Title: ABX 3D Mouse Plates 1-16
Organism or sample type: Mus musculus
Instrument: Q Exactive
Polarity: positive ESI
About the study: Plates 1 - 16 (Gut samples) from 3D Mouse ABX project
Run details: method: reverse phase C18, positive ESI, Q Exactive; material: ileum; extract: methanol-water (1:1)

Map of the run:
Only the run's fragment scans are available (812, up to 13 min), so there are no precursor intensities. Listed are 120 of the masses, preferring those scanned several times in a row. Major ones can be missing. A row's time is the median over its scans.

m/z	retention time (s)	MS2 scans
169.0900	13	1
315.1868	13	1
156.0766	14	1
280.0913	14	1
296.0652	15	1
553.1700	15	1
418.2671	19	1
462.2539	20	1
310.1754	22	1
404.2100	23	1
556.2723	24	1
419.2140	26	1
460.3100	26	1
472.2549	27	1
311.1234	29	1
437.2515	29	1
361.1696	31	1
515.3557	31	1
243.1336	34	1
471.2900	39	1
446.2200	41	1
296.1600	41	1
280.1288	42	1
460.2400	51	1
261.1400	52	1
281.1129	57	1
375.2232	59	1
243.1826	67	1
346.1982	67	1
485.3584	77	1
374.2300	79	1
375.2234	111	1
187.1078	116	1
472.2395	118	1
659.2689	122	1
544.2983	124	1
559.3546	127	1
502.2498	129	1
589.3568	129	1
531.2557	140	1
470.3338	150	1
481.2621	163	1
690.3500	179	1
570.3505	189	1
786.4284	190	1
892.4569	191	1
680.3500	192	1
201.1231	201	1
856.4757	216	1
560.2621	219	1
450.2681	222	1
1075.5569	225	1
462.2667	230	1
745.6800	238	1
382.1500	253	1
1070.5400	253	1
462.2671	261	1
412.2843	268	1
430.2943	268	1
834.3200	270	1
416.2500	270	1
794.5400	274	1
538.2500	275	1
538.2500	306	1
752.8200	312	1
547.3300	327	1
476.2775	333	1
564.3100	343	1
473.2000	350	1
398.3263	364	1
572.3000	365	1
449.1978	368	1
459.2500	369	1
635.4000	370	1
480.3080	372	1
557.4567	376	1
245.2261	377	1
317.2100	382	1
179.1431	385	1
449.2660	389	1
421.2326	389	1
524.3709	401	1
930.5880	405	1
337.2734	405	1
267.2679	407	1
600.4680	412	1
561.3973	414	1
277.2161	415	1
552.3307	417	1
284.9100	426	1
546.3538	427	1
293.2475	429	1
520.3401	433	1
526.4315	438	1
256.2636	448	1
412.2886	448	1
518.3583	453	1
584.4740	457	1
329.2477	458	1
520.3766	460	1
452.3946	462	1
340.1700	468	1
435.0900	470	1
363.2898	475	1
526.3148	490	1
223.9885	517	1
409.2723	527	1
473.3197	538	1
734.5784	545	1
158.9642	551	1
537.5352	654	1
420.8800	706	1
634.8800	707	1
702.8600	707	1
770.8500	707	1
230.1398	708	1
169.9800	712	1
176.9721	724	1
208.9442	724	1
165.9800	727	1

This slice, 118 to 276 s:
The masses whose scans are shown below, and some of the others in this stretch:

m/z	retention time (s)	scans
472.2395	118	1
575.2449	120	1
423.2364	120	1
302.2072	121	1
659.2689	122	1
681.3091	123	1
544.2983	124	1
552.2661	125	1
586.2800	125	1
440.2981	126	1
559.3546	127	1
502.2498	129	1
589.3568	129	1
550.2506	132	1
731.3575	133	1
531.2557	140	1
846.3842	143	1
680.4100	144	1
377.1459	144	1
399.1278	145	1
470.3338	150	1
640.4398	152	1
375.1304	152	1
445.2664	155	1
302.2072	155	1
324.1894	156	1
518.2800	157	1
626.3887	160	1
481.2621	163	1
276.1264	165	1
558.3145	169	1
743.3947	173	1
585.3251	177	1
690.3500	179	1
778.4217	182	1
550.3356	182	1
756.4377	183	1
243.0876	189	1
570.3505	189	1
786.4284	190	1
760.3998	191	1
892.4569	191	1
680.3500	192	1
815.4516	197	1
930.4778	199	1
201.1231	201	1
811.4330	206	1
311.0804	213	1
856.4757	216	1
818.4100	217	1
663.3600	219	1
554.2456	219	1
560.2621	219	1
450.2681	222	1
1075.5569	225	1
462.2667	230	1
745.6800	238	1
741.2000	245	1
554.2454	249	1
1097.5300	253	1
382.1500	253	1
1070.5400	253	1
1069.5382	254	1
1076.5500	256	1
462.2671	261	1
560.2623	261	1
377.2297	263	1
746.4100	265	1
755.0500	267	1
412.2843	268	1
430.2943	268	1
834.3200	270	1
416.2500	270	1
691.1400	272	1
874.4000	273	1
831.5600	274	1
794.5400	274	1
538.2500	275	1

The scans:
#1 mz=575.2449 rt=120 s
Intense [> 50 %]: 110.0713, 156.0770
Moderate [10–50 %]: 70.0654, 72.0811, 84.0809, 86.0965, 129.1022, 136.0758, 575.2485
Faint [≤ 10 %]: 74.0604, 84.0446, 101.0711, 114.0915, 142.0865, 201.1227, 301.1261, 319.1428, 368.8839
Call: Peaks explained: 156.0770 C6H10N3O2+, 136.0758 C8H10NO+, 110.0713 C5H8N3+, 70.0654 C4H8N+. Ion C26H35N6O9+, likely [M+H]+ of C26H34N6O9; structure open.
Ranked candidates for C26H34N6O9 [M+H]+:
11% CC(=O)NC(C(=O)NC(CC(=O)O)C(=O)NC(Cc1ccc(O)cc1)C(=O)NC(Cc1cnc[nH]1)C(=O)O)C(C)C (in silico)
89% other

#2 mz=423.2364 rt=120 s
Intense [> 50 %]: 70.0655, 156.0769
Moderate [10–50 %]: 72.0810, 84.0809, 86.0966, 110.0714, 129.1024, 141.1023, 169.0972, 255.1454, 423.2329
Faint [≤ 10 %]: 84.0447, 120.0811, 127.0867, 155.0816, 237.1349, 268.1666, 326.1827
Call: Ion C19H31N6O5+, likely [M+H]+ of C19H30N6O5; structure open.
Ranked candidates for C19H30N6O5 [M+H]+:
13% CC(NC(=O)C1CCCN1)C(=O)NC(C(=O)NC(Cc1cnc[nH]1)C(=O)O)C(C)C (in silico)
8% CC(N)C(=O)N1CCCC1C(=O)NC(C(=O)NC(Cc1cnc[nH]1)C(=O)O)C(C)C (in silico)
79% other

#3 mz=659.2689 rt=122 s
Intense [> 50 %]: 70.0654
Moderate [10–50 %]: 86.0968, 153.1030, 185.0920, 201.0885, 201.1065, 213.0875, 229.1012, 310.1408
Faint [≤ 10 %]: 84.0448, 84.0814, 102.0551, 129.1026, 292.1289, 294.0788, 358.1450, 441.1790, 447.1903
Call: Assigned product ions: 310.1408 C14H20N3O5+, 201.1065 C9H17N2OS+, 185.0920 C8H13N2O3+, 153.1030 C8H13N2O+, 86.0968 C5H12N+, 70.0654 C4H8N+. Ion C27H43N6O11S+, likely [M+H]+ of C27H42N6O11S; structure open. Likely class: Polypeptides.
Ranked candidates for C27H42N6O11S [M+H]+:
5% CSCCC(NC(=O)C1CCCN1C(=O)C(CC(=O)O)NC(=O)C1CCCN1)C(=O)NC(CCC(=O)O)C(=O)NC(C)C(=O)O (in silico)
5% CSCCC(NC(=O)C1CCCN1C(=O)C1CCCN1C(=O)C(N)CC(=O)O)C(=O)NC(CCC(=O)O)C(=O)NC(C)C(=O)O (in silico)
90% other

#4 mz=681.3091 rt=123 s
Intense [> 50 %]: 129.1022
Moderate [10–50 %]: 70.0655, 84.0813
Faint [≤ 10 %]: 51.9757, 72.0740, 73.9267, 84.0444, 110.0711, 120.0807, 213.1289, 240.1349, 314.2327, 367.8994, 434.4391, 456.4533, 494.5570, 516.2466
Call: Ion C30H45N6O12+, likely [M+H]+ of C30H44N6O12; structure open. This scan alone may not settle the call.

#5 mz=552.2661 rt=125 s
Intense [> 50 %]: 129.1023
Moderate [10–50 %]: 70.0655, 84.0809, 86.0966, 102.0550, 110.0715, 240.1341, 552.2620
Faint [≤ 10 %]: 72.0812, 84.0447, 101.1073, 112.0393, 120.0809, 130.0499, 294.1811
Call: Composition C25H38N5O9+; not identified further. This scan alone may not settle the call.

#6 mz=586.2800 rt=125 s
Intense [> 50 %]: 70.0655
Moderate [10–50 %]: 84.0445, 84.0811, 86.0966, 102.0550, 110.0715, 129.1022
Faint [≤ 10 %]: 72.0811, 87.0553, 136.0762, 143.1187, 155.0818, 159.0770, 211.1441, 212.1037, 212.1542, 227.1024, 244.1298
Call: Fragments with one fitting formula: 129.1022 C6H13N2O+, 102.0550 C4H8NO2+, 86.0966 C5H12N+, 84.0811 C5H10N+, 70.0655 C4H8N+. No confident formula. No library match.

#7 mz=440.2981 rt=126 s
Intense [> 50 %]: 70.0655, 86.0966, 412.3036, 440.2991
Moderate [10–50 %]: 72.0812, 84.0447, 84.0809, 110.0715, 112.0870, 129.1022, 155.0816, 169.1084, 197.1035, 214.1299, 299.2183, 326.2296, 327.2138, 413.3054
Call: Neutral losses: CO to 412.3036. Best ion formula, uncertain: C20H38N7O4+. This ion alone may not settle the call.

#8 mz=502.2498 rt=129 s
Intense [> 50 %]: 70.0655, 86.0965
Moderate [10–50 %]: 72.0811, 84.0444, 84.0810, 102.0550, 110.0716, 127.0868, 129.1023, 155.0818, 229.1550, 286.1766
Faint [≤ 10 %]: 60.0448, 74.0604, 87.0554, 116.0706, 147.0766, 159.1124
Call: Peaks explained: 129.1023 C6H13N2O+, 86.0965 C5H12N+, 70.0655 C4H8N+. Ion C21H36N5O9+, likely [M+H]+ of C21H35N5O9; structure open.

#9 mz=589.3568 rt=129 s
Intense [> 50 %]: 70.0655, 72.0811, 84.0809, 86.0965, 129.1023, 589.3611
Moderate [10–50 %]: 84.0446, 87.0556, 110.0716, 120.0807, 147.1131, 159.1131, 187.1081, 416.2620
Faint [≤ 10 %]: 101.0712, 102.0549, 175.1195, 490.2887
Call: Fragments with one fitting formula: 129.1023 C6H13N2O+, 86.0965 C5H12N+, 84.0809 C5H10N+, 72.0811 C4H10N+, 70.0655 C4H8N+. No confident formula. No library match.

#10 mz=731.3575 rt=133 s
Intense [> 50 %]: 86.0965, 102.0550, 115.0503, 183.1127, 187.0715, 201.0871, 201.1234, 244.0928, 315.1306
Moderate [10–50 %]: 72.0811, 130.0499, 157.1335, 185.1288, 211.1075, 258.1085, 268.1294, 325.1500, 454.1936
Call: Assigned product ions: 244.0928 C9H14N3O5+, 201.0871 C8H13N2O4+, 115.0503 C4H7N2O2+. Ion C30H51N8O13+, likely [M+H]+ of C30H50N8O13; structure open.

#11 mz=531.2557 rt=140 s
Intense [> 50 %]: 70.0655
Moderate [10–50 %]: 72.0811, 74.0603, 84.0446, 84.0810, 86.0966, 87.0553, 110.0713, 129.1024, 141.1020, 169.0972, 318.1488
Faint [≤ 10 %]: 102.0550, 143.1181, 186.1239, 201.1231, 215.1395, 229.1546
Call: Fragment formulas: 129.1024 C6H13N2O+, 86.0966 C5H12N+, 72.0811 C4H10N+, 70.0655 C4H8N+. Best ion formula, uncertain: C22H39N6O7S+.
Ranked candidates for C22H38N6O7S [M+H]+:
17% CSCCC(NC(=O)C(C)NC(=O)C1CCCN1C(=O)C(NC(=O)C(N)CC(N)=O)C(C)C)C(=O)O (in silico)
83% other

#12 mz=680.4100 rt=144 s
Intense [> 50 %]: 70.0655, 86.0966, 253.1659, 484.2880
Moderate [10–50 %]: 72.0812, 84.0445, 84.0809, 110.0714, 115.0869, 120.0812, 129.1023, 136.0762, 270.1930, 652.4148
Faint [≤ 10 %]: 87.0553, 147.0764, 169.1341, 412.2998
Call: Neutral losses: CO to 652.4148. Fragments with one fitting formula: 129.1023 C6H13N2O+, 120.0812 C8H10N+, 86.0966 C5H12N+, 72.0812 C4H10N+, 70.0655 C4H8N+. No confident formula. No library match.

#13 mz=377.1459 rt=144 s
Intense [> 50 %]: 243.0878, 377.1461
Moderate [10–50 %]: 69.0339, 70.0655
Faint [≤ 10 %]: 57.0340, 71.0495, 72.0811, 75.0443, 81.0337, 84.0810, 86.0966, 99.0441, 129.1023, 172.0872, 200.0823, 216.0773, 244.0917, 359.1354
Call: Peaks explained: 243.0878 C12H11N4O2+, 99.0441 C5H7O2+, 69.0339 C4H5O+. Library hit: Riboflavin; C17H20N4O6; [M+H]+; Cc1cc2nc3c(=O)[nH]c(=O)nc-3n(CC(O)C(O)C(O)CO)c2cc1C.

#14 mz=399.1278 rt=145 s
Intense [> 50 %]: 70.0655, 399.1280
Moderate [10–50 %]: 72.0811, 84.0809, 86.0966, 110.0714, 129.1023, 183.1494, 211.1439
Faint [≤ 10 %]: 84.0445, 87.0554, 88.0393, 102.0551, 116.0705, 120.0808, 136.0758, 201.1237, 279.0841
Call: Comes out with scan 13, and together they fit one molecule, C17H20N4O6, as [M+H]+ there and [M+Na]+ here. [M+Na]+ of C17H20N4O6, probably Riboflavin, Cc1cc2nc3c(=O)[nH]c(=O)nc-3n(CC(O)C(O)C(O)CO)c2cc1C.
Ranked candidates for C17H20N4O6 [M+Na]+:
76% Riboflavin, Cc1cc2nc3c(=O)[nH]c(=O)nc-3n(CC(O)C(O)C(O)CO)c2cc1C
24% other

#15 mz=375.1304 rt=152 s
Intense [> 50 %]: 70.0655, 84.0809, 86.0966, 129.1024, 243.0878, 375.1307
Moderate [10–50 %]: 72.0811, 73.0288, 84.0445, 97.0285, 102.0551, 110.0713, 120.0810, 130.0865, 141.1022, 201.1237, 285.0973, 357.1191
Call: Neutral losses: H2O to 357.1191, C5H8O4 to 243.0878. Ion C17H19N4O6+, likely [M+H]+ of C17H18N4O6; structure open. Likely class: Pteridines and derivatives. This scan alone may not settle the call.

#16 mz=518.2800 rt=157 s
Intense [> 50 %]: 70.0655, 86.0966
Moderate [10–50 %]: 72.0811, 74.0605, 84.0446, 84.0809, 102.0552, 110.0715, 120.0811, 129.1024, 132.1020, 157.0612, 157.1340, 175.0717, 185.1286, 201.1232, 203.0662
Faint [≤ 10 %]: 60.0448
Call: Best ion formula, uncertain: C22H40N5O9+. This scan alone may not settle the call.

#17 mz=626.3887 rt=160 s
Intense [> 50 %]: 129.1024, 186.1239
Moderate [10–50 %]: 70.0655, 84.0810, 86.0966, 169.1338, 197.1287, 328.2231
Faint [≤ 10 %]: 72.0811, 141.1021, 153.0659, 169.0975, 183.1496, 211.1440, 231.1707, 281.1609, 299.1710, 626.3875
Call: Fragment formulas: 186.1239 C8H16N3O2+, 129.1024 C6H13N2O+. Ion C29H52N7O8+, likely [M+H]+ of C29H51N7O8; structure open.

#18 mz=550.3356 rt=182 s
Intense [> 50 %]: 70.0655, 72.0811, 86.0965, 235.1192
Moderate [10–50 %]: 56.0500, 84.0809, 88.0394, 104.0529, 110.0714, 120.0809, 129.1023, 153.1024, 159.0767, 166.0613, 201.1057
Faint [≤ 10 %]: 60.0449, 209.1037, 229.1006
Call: Ion C26H44N7O6+, likely [M+H]+ of C26H43N7O6; structure open.

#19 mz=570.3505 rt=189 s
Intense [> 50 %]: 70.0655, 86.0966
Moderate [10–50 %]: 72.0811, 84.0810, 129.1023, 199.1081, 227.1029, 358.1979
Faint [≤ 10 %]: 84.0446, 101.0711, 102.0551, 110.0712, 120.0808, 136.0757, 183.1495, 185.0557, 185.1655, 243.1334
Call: Ion C27H48N5O8+, likely [M+H]+ of C27H47N5O8; structure open.

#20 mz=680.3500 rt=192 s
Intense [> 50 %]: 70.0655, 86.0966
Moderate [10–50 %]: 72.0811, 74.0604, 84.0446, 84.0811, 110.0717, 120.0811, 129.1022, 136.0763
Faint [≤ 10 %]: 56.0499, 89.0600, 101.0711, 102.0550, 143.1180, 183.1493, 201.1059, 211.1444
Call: Best ion formula, uncertain: C32H50N5O11+. This ion alone may not settle the call.

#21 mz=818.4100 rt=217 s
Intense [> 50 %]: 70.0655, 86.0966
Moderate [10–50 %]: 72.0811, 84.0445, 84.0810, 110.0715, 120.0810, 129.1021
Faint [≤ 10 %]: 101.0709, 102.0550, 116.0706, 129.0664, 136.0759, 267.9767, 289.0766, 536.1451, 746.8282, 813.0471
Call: Fragments with one fitting formula: 86.0966 C5H12N+, 84.0810 C5H10N+, 84.0445 C4H6NO+, 72.0811 C4H10N+, 70.0655 C4H8N+. No confident formula. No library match.

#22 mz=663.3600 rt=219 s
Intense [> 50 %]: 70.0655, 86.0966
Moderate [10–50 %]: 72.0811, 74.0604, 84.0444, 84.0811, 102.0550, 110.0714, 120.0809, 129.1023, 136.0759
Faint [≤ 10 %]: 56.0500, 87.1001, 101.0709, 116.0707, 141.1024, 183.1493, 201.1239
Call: Fragments with one fitting formula: 129.1023 C6H13N2O+, 86.0966 C5H12N+, 84.0811 C5H10N+, 72.0811 C4H10N+, 70.0655 C4H8N+. No confident formula. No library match.

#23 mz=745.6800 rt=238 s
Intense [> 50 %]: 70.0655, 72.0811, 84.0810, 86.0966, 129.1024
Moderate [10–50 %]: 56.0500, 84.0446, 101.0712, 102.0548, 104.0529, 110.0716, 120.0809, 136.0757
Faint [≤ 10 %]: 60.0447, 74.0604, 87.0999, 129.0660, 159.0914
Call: Fragments with one fitting formula: 129.1024 C6H13N2O+, 86.0966 C5H12N+, 84.0810 C5H10N+, 72.0811 C4H10N+, 70.0655 C4H8N+. Tentative formulas, best first: C47H89N2O4+ 0.18. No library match.

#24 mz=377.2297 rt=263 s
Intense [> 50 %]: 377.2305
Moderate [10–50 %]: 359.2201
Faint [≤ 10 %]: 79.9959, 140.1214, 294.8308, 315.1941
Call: Composition C20H34NaO5+; not identified further.

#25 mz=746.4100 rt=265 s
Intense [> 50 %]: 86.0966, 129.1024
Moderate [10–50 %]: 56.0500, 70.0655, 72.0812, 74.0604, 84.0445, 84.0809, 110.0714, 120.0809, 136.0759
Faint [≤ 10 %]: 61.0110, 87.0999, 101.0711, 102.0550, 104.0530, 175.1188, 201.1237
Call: Fragments with one fitting formula: 129.1024 C6H13N2O+, 120.0809 C8H10N+, 86.0966 C5H12N+, 84.0809 C5H10N+, 70.0655 C4H8N+. No confident formula. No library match.

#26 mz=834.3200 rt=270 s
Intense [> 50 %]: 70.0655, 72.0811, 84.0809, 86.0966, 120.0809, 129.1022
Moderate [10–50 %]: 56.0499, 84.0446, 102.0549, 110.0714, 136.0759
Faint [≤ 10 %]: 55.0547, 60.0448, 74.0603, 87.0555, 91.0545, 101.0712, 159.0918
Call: Fragments with one fitting formula: 129.1022 C6H13N2O+, 120.0809 C8H10N+, 86.0966 C5H12N+, 72.0811 C4H10N+, 70.0655 C4H8N+. No confident formula. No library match.

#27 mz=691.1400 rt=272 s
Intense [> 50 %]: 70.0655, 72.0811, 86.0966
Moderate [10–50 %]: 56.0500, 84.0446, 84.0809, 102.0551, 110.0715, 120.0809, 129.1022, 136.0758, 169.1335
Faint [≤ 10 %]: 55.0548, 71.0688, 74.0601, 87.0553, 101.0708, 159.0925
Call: Fragments with one fitting formula: 129.1022 C6H13N2O+, 86.0966 C5H12N+, 84.0809 C5H10N+, 72.0811 C4H10N+, 70.0655 C4H8N+. No confident formula. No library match.

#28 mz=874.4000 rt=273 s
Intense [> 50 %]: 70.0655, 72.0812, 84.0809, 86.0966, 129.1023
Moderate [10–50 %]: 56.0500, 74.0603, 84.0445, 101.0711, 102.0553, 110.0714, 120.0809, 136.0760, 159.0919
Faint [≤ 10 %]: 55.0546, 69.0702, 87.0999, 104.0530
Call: Fragments with one fitting formula: 129.1023 C6H13N2O+, 86.0966 C5H12N+, 84.0809 C5H10N+, 72.0812 C4H10N+, 70.0655 C4H8N+. No confident formula. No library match.

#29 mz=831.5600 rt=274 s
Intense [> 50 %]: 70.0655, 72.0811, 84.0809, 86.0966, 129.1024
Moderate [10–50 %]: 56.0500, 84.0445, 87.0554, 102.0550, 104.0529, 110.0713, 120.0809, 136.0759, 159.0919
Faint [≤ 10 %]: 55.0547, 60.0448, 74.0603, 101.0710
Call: Fragments with one fitting formula: 129.1024 C6H13N2O+, 86.0966 C5H12N+, 84.0809 C5H10N+, 72.0811 C4H10N+, 70.0655 C4H8N+. No confident formula. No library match.

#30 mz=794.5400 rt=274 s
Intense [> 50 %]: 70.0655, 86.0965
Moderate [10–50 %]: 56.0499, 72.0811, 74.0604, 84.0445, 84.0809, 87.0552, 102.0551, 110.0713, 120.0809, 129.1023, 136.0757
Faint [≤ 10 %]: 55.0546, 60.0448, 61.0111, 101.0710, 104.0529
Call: Fragments with one fitting formula: 129.1023 C6H13N2O+, 86.0965 C5H12N+, 84.0809 C5H10N+, 72.0811 C4H10N+, 70.0655 C4H8N+. No confident formula. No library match.

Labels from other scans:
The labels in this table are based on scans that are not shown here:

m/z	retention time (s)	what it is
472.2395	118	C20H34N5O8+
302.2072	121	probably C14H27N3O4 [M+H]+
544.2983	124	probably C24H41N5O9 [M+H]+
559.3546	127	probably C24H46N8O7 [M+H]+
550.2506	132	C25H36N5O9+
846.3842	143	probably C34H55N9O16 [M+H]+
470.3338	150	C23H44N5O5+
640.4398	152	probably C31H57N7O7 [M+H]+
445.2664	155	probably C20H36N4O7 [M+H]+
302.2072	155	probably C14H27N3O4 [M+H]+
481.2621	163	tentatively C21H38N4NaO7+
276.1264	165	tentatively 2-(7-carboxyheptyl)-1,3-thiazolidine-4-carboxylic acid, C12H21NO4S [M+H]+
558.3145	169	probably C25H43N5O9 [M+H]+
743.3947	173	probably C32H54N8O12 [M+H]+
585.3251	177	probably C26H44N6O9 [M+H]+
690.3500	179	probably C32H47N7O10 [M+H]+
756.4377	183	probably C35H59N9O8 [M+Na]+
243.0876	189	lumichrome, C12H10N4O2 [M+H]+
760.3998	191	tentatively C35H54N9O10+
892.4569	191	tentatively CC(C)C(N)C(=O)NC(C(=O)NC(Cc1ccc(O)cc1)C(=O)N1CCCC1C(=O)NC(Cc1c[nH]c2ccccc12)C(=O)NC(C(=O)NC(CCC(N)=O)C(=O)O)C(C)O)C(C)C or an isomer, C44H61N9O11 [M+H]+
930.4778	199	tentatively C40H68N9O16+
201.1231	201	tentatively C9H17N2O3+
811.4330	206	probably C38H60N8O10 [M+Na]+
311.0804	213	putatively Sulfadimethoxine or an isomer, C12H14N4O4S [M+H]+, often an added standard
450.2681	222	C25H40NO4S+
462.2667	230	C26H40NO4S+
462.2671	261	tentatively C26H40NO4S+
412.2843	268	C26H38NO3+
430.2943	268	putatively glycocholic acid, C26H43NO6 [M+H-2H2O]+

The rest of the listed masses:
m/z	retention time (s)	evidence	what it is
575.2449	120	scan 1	probably C26H34N6O9 [M+H]+
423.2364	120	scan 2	probably C19H30N6O5 [M+H]+
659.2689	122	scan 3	probably C27H42N6O11S [M+H]+
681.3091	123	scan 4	probably C30H44N6O12 [M+H]+
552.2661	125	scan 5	probably C25H38N5O9+
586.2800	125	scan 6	no label
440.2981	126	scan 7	tentatively C20H38N7O4+
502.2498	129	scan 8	probably C21H35N5O9 [M+H]+
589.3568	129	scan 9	no label
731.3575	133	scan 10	probably C30H50N8O13 [M+H]+
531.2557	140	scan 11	tentatively C22H39N6O7S+
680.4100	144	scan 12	no label
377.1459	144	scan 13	putatively Riboflavin, C17H20N4O6 [M+H]+
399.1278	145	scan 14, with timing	probably [M+Na]+ of the molecule that gives 377.1459 (putatively Riboflavin)
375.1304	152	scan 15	probably C17H18N4O6 [M+H]+
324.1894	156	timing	probably [M+Na]+ of the molecule that gives 302.2072 (C14H27N3O4)
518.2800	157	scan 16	tentatively C22H40N5O9+
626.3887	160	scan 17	probably C29H51N7O8 [M+H]+
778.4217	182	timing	probably [M+2Na-H]+ of the molecule that gives 756.4377 (C35H59N9O8)
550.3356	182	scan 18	probably C26H43N7O6 [M+H]+
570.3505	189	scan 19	probably C27H47N5O8 [M+H]+
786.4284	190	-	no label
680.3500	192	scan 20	tentatively C32H50N5O11+
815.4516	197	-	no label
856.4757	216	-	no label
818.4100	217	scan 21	no label
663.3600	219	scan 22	no label
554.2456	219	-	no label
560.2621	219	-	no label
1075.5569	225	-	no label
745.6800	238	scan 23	no label
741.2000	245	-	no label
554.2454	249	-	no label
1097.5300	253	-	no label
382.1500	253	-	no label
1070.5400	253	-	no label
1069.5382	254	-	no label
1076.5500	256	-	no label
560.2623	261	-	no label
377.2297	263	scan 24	C20H34NaO5+
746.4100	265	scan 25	no label
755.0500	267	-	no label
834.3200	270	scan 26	no label
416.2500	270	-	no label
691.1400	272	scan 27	no label
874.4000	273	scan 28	no label
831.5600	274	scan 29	no label
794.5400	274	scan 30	no label
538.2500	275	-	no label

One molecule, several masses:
- At 144 s, 2 masses probably come from one molecule, putatively Riboflavin (C17H20N4O6): 377.1459 [M+H]+ and 399.1278 [M+Na]+.
- At 155 s, 2 masses probably come from one molecule, C14H27N3O4: 302.2072 [M+H]+ and 324.1894 [M+Na]+.
- At 183 s, 2 masses probably come from one molecule, C35H59N9O8: 756.4377 [M+Na]+ and 778.4217 [M+2Na-H]+.